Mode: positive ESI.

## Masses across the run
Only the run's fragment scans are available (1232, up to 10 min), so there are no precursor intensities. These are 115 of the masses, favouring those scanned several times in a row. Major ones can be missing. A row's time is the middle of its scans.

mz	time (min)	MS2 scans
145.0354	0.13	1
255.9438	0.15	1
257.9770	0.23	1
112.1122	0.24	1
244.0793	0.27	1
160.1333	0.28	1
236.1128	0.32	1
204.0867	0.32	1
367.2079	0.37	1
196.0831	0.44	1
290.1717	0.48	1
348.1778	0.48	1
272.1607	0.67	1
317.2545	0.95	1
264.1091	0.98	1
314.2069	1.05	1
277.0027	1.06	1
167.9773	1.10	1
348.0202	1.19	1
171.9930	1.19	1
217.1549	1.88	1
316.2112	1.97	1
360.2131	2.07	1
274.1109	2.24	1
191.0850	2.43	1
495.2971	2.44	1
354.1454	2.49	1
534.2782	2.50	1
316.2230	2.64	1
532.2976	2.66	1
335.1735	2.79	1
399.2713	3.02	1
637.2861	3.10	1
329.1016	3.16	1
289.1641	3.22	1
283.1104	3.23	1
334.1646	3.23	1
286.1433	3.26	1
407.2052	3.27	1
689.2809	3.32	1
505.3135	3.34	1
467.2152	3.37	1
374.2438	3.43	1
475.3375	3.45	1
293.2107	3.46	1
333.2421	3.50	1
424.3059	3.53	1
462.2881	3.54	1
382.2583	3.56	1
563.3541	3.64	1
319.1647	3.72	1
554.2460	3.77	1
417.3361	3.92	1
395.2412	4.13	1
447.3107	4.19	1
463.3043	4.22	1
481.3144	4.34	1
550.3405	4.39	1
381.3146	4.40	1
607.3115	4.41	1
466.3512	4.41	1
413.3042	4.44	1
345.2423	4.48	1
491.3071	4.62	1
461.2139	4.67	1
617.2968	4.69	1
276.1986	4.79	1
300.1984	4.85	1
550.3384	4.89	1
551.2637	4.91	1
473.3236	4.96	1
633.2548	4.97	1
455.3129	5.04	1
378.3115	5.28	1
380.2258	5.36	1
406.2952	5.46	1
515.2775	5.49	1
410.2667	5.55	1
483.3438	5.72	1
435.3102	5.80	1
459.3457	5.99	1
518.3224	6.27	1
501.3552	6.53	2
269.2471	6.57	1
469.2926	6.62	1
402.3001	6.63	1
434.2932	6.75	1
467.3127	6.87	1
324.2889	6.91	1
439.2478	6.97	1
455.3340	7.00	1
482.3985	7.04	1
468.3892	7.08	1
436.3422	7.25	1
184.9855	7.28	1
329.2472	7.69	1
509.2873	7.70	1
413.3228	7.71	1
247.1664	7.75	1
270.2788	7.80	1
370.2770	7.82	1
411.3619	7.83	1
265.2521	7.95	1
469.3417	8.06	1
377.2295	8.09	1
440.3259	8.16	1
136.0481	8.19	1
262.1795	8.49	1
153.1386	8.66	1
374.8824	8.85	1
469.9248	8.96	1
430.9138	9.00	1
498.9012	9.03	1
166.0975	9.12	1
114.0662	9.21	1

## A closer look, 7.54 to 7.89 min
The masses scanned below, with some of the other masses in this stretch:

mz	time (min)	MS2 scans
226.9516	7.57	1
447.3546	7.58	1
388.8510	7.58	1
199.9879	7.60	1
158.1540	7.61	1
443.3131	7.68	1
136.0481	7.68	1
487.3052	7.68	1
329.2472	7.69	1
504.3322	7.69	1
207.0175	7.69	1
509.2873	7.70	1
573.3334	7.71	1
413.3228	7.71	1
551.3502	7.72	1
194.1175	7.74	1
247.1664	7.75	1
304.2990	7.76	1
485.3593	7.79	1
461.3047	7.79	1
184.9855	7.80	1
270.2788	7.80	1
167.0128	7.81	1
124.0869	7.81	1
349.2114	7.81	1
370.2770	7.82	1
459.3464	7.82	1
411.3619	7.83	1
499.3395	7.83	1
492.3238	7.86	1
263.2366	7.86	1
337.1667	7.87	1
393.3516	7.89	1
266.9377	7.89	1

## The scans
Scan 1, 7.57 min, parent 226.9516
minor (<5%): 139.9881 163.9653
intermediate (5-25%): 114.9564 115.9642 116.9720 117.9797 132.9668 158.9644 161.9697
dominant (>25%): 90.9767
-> Reads as salt cluster ion. Confidence 0.80.

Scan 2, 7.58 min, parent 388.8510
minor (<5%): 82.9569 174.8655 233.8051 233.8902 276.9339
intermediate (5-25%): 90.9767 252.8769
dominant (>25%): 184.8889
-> Reads as inorganic or metal-containing ion. Confidence 0.80.

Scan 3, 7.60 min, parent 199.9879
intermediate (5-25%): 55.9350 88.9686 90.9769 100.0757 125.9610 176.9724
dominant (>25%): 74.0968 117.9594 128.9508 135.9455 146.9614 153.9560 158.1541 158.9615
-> Reads as inorganic or metal-containing ion. Confidence 0.80.

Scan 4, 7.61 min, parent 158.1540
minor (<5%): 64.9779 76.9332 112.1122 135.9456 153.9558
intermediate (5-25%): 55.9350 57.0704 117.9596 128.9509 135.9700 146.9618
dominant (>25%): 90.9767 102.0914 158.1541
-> Best ion formula, uncertain: C9H20NO+. This scan alone may not settle the call.

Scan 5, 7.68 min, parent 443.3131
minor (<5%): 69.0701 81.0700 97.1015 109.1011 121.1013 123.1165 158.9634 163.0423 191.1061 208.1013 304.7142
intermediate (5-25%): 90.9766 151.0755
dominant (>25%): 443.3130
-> Best ion formula, uncertain: C26H44NaO4+. Another ion of the same compound would help confirm this.

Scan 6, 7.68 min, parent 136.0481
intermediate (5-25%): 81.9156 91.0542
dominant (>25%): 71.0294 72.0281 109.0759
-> Best ion formula, uncertain: C4H7N3NaO+. Another ion of the same compound would help confirm this.

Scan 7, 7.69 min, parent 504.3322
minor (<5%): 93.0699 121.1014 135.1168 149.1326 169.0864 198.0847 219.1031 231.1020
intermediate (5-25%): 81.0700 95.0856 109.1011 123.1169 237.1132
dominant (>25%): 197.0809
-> Fragments: 197.0809 C10H13O4+, 81.0700 C6H9+. Ion C29H46NO6+, likely [M+NH4]+ of C29H42O6; structure open. Confidence 0.87.

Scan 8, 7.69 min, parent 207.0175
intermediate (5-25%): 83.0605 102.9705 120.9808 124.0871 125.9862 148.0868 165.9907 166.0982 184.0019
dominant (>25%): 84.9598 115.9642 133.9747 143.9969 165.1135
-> Reads as inorganic or metal-containing ion. This scan alone may not settle the call. Confidence 0.78.

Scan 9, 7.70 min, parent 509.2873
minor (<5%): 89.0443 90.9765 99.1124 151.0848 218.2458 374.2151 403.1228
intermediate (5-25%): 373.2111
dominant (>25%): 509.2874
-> Appears at about the same time as scan 7, and together they fit one molecule, C29H42O6, as [M+NH4]+ there and [M+Na]+ here. That would make the ion C29H42NaO6+.

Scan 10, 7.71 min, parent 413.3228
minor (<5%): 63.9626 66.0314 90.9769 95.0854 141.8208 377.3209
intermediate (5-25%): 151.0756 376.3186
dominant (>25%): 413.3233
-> Best ion formula, uncertain: C22H46NaO5+. Another ion of the same compound would help confirm this.

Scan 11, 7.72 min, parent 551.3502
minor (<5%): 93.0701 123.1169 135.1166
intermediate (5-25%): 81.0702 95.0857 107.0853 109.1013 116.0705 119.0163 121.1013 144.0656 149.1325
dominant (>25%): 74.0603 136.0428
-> Best ion formula, uncertain: C30H51N2O5S+. Confidence 0.66.

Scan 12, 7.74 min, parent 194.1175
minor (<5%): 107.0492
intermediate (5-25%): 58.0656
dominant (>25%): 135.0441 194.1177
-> Peaks explained: 135.0441 C8H7O2+, 107.0492 C7H7O+, 58.0656 C3H8N+. Tentatively (4-carboxyphenyl)methyl-trimethylazanium, C[N+](C)(C)Cc1ccc(C(=O)O)cc1 (C11H16NO2, [M]+). Confidence 0.58.
Chance of each structure for C11H16NO2 [M]+:
  (4-carboxyphenyl)methyl-trimethylazanium, C[N+](C)(C)Cc1ccc(C(=O)O)cc1: 58%
  (3-carboxyphenyl)methyl-trimethylazanium, C[N+](C)(C)Cc1cccc(C(=O)O)c1: 6%
  not listed: 36%

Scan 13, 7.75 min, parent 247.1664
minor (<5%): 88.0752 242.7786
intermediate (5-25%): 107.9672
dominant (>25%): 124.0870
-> Ion formula C12H19N6+; adduct and structure open. This scan alone may not settle the call. Confidence 0.91.

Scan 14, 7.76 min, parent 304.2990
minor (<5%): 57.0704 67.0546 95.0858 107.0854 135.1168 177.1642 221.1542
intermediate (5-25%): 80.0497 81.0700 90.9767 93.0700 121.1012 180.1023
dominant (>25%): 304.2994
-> [M]+ of C21H38N; probably Cetylpyridinium, CCCCCCCCCCCCCCCC[n+]1ccccc1 or a near isomer. Confidence 0.81. Class: Pyridines and derivatives. This scan alone may not settle the call.

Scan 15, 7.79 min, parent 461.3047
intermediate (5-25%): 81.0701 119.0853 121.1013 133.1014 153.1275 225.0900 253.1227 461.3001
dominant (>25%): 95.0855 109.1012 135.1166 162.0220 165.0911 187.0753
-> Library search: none. Formula candidates: C23H45N2O5S+ 0.31. Fragments with one fitting formula: 135.1166 C10H15+, 119.0853 C9H11+, 109.1012 C8H13+, 95.0855 C7H11+, 81.0701 C6H9+.

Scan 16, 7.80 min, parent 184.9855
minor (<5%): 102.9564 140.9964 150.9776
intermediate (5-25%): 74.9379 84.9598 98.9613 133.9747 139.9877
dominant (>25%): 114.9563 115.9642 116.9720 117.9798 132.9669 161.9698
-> Reads as inorganic or metal-containing ion. Confidence 0.80.

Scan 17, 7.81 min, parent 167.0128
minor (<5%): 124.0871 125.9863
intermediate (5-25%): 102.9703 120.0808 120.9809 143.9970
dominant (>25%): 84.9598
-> Reads as inorganic or metal-containing ion. Confidence 0.80.

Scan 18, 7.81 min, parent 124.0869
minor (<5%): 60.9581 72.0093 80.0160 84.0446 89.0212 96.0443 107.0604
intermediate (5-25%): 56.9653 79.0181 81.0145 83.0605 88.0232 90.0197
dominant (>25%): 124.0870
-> Fragments: 107.0604 C6H7N2+, 83.0605 C4H7N2+. Ion formula C6H10N3+; adduct and structure open.

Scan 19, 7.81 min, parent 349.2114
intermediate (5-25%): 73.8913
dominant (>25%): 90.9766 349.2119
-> Best ion formula, uncertain: C19H29N2O4+. This scan alone may not settle the call.

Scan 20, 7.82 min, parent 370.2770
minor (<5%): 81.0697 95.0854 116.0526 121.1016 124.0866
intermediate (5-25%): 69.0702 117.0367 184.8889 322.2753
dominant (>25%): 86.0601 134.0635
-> Best ion formula, uncertain: C21H40NO2S+. Another ion of the same compound would help confirm this. Confidence 0.65.

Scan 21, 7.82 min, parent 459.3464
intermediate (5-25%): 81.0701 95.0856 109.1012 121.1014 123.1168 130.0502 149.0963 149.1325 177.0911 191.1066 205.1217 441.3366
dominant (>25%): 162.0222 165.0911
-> Assigned product ions: 205.1217 C13H17O2+, 191.1066 C12H15O2+, 165.0911 C10H13O2+. Ion C29H47O4+, likely [M+H]+ of C29H46O4; structure open. Confidence 0.70. Class: Prenol lipids.
Chance of each structure for C29H46O4 [M+H]+:
  CC(=CCCC(C)CCCC(C)CCCC1(C)CCc2c(C)c(O)c(C)c(C)c2O1)C(=O)O (in silico): 14%
  Cc1c(C)c2c(c(C=O)c1O)CCC(C)(C(=O)CCC(C)CCCC(C)CCCC(C)C)O2: 10%
  not listed: 76%

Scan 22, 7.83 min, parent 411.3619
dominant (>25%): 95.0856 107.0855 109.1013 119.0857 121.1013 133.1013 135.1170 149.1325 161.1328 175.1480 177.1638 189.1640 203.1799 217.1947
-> Peaks explained: 203.1799 C15H23+, 189.1640 C14H21+, 175.1480 C13H19+, 121.1013 C9H13+, 109.1013 C8H13+, 95.0856 C7H11+. Ion formula C29H47O+; adduct and structure open. Confidence 1.00.

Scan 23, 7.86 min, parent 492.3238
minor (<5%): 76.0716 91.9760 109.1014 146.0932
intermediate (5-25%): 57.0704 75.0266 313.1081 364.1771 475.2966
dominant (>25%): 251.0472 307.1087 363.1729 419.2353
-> Fragment formulas: 363.1729 C20H28O4P+, 307.1087 C16H20O4P+, 251.0472 C12H12O4P+. Tentatively bis(2,4-ditert-butylphenyl) hydrogen phosphate, CC(C)(C)c1ccc(OP(=O)(O)Oc2ccc(C(C)(C)C)cc2C(C)(C)C)c(C(C)(C)C)c1 (C28H43O4P, [M+NH4]+). Confidence 0.63. Class: Organic phosphoric acids and derivatives.
Chance of each structure for C28H43O4P [M+NH4]+:
  bis(2,4-ditert-butylphenyl) hydrogen phosphate, CC(C)(C)c1ccc(OP(=O)(O)Oc2ccc(C(C)(C)C)cc2C(C)(C)C)c(C(C)(C)C)c1: 63%
  bis(2,6-ditert-butylphenyl) hydrogen phosphate, CC(C)(C)c1cccc(C(C)(C)C)c1OP(=O)(O)Oc1c(C(C)(C)C)cccc1C(C)(C)C: 4%
  bis(3,5-ditert-butylphenyl) hydrogen phosphate, CC(C)(C)c1cc(OP(=O)(O)Oc2cc(C(C)(C)C)cc(C(C)(C)C)c2)cc(C(C)(C)C)c1: 3%
  not listed: 30%

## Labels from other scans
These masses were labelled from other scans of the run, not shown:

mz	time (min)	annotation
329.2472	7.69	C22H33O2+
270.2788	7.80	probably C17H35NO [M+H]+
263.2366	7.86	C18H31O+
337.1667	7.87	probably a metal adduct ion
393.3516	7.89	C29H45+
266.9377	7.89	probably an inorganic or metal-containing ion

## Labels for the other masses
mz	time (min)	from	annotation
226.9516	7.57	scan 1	probably a salt cluster ion
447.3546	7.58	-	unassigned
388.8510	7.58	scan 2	probably an inorganic or metal-containing ion
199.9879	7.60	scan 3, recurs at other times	probably an inorganic or metal-containing ion (perhaps background, or a peak's tail)
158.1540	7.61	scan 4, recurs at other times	tentatively C9H20NO+ (perhaps background, or a peak's tail)
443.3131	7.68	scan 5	tentatively C26H44NaO4+
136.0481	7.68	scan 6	tentatively C4H7N3NaO+
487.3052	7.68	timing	probably [M+H]+ of the molecule that gives 504.3322 (C29H42O6)
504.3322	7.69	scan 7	probably C29H42O6 [M+NH4]+
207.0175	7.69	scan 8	probably an inorganic or metal-containing ion
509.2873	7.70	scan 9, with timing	probably [M+Na]+ of the molecule that gives 504.3322 (C29H42O6)
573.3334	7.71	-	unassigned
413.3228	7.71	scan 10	tentatively C22H46NaO5+
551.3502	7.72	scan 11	tentatively C30H51N2O5S+
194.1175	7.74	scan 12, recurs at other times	tentatively (4-carboxyphenyl)methyl-trimethylazanium, C11H16NO2 [M]+, usually a lab contaminant (perhaps background, or a peak's tail)
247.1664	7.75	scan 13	probably C12H19N6+
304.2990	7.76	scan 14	likely Cetylpyridinium or an isomer, C21H38N [M]+, usually a lab contaminant
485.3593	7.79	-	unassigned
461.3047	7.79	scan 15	unassigned
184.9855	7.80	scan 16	probably an inorganic or metal-containing ion
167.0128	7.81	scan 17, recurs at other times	probably an inorganic or metal-containing ion (perhaps background, or a peak's tail)
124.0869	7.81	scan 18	probably C6H10N3+
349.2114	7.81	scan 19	tentatively C19H29N2O4+
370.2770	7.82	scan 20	tentatively C21H40NO2S+
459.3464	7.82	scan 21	probably C29H46O4 [M+H]+
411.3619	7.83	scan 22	C29H47O+
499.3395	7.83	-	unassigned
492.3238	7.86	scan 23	tentatively bis(2,4-ditert-butylphenyl) hydrogen phosphate, C28H43O4P [M+NH4]+, usually a lab contaminant

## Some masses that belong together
- At 7.69 min, 3 masses probably come from one molecule, C29H42O6: 504.3322 [M+NH4]+, 487.3052 [M+H]+ and 509.2873 [M+Na]+.